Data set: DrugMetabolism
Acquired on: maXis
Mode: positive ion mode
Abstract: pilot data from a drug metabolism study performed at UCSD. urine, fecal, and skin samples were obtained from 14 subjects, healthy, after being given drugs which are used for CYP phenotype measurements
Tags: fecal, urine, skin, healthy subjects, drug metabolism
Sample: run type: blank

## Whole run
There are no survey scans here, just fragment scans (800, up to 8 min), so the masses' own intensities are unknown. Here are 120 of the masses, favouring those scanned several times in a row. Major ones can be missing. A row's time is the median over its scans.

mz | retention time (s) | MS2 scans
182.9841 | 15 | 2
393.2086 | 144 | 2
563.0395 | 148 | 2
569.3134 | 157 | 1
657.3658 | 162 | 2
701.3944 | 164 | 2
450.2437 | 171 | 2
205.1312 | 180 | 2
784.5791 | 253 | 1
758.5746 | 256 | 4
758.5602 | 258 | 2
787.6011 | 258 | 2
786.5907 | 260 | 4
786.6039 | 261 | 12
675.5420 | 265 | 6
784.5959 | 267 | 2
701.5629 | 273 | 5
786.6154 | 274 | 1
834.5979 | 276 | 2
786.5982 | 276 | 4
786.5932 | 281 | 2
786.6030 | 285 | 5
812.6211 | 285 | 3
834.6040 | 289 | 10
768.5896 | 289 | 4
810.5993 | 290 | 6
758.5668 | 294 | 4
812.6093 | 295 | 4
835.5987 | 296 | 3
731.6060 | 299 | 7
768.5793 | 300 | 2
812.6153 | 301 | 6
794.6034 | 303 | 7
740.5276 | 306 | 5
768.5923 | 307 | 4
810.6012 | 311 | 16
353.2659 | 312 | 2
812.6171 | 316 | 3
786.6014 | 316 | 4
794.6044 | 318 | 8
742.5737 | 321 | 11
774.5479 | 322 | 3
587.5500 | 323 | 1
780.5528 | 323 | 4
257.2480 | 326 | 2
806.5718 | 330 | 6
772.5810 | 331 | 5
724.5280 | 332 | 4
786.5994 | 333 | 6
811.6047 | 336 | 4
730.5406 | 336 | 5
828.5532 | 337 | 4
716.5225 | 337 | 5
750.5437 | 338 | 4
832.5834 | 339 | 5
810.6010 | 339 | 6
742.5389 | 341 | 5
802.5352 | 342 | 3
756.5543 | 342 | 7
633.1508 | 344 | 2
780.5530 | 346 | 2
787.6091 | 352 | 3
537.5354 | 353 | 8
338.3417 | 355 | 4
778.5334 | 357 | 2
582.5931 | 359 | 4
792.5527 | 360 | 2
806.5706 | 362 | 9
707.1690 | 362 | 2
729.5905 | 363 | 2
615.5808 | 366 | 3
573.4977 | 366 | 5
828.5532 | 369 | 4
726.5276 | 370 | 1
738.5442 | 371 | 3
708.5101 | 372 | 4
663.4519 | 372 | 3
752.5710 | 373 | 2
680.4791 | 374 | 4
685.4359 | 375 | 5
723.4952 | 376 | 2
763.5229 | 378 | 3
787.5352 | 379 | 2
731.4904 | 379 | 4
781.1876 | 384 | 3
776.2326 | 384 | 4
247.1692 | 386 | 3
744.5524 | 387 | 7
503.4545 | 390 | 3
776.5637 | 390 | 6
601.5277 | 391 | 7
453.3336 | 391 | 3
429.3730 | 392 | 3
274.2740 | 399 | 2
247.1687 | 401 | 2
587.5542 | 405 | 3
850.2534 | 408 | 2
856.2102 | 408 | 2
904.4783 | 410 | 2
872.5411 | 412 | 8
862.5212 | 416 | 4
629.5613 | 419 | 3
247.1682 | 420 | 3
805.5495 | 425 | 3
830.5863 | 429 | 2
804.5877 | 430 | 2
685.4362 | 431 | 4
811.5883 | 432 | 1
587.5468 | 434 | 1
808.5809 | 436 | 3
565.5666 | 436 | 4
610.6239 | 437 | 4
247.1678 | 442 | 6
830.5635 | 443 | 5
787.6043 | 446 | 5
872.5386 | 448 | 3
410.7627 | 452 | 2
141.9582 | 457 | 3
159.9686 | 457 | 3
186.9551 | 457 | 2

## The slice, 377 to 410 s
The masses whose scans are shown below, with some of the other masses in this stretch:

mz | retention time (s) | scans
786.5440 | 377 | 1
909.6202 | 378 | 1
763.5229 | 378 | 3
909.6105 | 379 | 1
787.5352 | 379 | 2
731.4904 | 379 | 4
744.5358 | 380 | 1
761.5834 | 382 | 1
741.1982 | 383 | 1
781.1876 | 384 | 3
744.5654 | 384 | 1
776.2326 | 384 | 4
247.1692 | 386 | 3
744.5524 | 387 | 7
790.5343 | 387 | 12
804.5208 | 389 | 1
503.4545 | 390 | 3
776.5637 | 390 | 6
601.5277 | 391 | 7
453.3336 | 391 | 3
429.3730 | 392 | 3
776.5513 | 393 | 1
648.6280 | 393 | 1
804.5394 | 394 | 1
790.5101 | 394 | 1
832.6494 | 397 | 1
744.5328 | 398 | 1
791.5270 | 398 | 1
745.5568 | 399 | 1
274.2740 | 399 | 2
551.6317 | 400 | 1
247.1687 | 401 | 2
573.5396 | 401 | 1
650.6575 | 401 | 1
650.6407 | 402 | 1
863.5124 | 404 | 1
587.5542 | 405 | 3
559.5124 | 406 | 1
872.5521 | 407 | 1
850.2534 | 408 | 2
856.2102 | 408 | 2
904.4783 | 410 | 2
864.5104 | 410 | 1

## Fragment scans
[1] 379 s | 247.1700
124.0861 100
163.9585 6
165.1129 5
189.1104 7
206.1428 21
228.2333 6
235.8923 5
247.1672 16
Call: Ion formula probably C16H23O2+. A better scan would help confirm this.

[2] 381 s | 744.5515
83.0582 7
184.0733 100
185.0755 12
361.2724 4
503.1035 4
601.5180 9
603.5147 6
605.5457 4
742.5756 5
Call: Ion formula probably C41H79NO8P+. Likely class: Glycerophospholipids.
Assigned peaks:
601.5180: C39H69O4+
361.2724: C23H37O3+

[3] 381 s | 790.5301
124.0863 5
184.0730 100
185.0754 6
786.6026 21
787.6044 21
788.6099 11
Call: Ion formula probably C45H77NO8P+.

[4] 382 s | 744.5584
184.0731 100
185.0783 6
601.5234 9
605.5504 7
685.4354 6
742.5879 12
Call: C41H79NO8P+; most likely C41H78NO8P as [M+H]+. No structure assigned. Likely class: Glycerophospholipids. A better scan would help confirm this.
Assigned peaks:
605.5504: C39H73O4+

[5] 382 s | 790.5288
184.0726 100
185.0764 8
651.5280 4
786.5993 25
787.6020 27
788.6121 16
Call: Ion formula probably C45H77NO8P+.

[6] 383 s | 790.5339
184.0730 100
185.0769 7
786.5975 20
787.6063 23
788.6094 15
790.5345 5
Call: Composition C45H77NO8P+; not identified further. Likely class: Glycerophospholipids. A better scan would help confirm this.

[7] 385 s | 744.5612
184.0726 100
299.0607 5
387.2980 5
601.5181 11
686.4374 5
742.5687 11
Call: C41H79NO8P+; most likely C41H78NO8P as [M+H]+. No structure assigned. Likely class: Glycerophospholipids. A better scan would help confirm this.
Assigned peaks:
601.5181: C39H69O4+
387.2980: C22H44O3P+

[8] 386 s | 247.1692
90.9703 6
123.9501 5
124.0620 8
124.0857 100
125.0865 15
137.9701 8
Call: Ion formula probably C12H19N6+. A better scan would help confirm this.
Assigned peaks:
124.0857: C6H10N3+

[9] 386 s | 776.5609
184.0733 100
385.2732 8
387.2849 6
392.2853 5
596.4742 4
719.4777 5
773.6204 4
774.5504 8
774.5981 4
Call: Ion formula probably C45H79NO7P+.
Assigned peaks:
387.2849: C25H39O3+

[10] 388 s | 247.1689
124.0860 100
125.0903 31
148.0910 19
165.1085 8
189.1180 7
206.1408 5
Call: Ion formula probably C12H19N6+. A better scan would help confirm this.
Assigned peaks:
206.1408: C10H16N5+ loss of C2H3N
124.0860: C6H10N3+

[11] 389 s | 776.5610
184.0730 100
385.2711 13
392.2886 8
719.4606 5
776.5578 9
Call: A weak lead: PE O-40:7, C45H78NO7P, [M+H]+.
Assigned peaks:
776.5578: precursor
392.2886: C20H43NO4P+

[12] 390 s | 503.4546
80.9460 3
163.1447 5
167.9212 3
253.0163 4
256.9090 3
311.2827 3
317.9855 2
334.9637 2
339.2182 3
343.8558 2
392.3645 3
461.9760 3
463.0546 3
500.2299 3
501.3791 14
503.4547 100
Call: Composition C30H60N2NaO2+; not identified further. Another ion of the same compound would help confirm this.

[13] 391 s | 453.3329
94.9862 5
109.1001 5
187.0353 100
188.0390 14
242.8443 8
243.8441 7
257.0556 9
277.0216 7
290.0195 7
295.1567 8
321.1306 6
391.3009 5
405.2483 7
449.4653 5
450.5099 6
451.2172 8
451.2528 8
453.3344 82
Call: Ion formula probably C30H45O3+. A better scan would help confirm this. Much of the strong signal is not assigned to this ion.

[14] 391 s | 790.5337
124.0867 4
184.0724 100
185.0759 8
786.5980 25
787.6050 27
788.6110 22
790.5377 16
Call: Composition C45H77NO8P+; not identified further. Likely class: Glycerophospholipids. A better scan would help confirm this.

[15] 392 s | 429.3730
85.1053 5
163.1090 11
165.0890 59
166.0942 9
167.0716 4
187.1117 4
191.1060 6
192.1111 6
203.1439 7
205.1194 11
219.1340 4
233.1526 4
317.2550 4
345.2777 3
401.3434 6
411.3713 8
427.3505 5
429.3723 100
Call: Composition C29H49O2+; not identified further. A better scan would help confirm this.
Assigned peaks:
429.3723: precursor
401.3434: C27H45O2+ loss of C2H4
345.2777: C23H37O2+ loss of C6H12
233.1526: C15H21O2+
205.1194: C13H17O2+
203.1439: C14H19O+
191.1060: C12H15O2+
187.1117: C13H15O+
165.0890: C10H13O2+

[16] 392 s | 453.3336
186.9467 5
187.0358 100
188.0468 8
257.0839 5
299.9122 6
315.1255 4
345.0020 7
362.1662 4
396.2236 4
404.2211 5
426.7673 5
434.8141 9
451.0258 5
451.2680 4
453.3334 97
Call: Ion formula probably C30H45O3+. A better scan would help confirm this. Much of the strong signal is not assigned to this ion.

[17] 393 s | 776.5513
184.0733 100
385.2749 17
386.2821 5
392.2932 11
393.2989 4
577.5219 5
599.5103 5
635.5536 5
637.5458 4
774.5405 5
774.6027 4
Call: Ion formula probably C45H79NO7P+. A better scan would help confirm this.
Assigned peaks:
577.5219: C37H69O4+

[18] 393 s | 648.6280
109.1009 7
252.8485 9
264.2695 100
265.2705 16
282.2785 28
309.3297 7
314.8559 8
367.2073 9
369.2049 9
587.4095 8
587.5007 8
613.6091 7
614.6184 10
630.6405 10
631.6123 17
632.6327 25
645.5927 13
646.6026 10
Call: Cer 18:1;O2/24:1, C42H81NO3, [M+H]+; ceramide by its class-specific fragments.
Assigned peaks:
282.2785: C18H36NO+
264.2695: C18H34N+
109.1009: C8H13+

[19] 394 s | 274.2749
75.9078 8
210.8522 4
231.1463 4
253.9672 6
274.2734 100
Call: Ion formula probably C16H36NO2+.

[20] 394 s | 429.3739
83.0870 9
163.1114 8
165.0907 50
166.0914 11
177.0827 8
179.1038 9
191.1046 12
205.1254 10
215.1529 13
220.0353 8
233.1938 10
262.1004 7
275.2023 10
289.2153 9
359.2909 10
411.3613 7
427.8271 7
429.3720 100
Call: Ion formula probably C29H49O2+.

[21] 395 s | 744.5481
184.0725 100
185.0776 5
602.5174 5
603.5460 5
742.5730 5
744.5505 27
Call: Ion formula probably C41H79NO8P+.
Assigned peaks:
744.5505: precursor
603.5460: C36H76O4P+

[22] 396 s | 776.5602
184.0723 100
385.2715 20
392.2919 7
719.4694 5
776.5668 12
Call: Ion formula probably C45H79NO7P+. Likely class: Glycerophospholipids.

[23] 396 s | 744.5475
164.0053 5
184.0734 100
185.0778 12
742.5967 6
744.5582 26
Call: C41H79NO8P+; most likely C41H78NO8P as [M+H]+. No structure assigned. Likely class: Glycerophospholipids.

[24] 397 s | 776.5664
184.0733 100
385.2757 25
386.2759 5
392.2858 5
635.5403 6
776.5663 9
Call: Ion formula probably C45H79NO7P+. A better scan would help confirm this.
Assigned peaks:
635.5403: C43H71O3+

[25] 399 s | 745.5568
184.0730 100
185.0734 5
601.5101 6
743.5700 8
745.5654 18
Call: Ion formula probably C41H79NO8P+.

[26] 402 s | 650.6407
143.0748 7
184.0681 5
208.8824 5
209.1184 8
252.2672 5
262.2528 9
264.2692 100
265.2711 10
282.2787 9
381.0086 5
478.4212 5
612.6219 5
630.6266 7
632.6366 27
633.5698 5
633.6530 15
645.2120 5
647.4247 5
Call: [M+H]+ of Cer 18:1;O2/24:0, C42H83NO3 (rule-based lipid annotation). Double-bond positions are not determined.
Assigned peaks:
632.6366: C42H82NO2+ loss of H2O
612.6219: C39H82NO3+ loss of C3H2
282.2787: C18H36NO+
264.2692: C18H34N+
262.2528: C18H32N+
252.2672: C17H34N+

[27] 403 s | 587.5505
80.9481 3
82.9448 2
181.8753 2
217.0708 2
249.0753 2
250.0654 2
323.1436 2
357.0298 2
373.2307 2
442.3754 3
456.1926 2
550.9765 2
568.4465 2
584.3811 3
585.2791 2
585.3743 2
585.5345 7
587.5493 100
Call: Composition C36H72N2NaO2+; not identified further. Another ion of the same compound would help confirm this.

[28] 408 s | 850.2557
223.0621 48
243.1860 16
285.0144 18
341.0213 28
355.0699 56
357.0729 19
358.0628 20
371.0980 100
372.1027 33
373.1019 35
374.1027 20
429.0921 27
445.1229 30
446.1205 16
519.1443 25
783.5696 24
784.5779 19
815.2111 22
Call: Reads as siloxane background ion. A better scan would help confirm this.

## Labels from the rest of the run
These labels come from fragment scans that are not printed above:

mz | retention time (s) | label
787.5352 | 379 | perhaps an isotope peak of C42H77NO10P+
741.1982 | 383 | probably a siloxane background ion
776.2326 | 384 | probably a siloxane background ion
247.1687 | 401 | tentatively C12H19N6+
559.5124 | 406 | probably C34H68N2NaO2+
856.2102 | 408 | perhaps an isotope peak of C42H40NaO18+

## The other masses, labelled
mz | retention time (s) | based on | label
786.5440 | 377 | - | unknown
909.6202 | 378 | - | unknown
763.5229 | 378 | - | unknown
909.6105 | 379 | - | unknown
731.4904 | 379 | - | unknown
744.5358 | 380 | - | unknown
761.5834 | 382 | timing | probably [M+NH4]+ of the molecule that gives 744.5524 (C41H78NO8P)
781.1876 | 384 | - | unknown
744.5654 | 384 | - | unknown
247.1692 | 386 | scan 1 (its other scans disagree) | tentatively C16H23O2+
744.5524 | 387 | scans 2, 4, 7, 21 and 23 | probably C41H78NO8P [M+H]+
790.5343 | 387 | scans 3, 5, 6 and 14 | tentatively C45H77NO8P+
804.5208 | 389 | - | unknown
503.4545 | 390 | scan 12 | probably C30H60N2NaO2+
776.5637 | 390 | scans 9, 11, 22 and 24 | tentatively PE O-40:7, C45H78NO7P [M+H]+
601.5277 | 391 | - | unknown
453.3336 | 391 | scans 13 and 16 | tentatively C30H45O3+ (the spectrum may be mixed)
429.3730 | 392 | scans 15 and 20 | probably C29H49O2+
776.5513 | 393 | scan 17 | tentatively C45H79NO7P+
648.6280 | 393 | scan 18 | Cer 18:1;O2/24:1, C42H81NO3 [M+H]+
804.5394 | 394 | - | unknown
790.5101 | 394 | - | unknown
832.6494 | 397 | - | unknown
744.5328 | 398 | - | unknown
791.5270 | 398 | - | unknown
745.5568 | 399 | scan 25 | perhaps an isotope peak of C41H79NO8P+
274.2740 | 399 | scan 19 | tentatively C16H36NO2+
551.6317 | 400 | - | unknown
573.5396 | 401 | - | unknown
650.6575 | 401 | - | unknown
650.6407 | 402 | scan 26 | Cer 18:1;O2/24:0, C42H83NO3 [M+H]+
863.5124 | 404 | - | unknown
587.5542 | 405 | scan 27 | probably C36H72N2NaO2+
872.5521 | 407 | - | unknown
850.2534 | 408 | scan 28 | probably a siloxane background ion
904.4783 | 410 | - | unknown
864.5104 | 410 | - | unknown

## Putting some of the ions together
- At 387 s, 2 masses probably come from one molecule, C41H78NO8P: 744.5524 [M+H]+ and 761.5834 [M+NH4]+.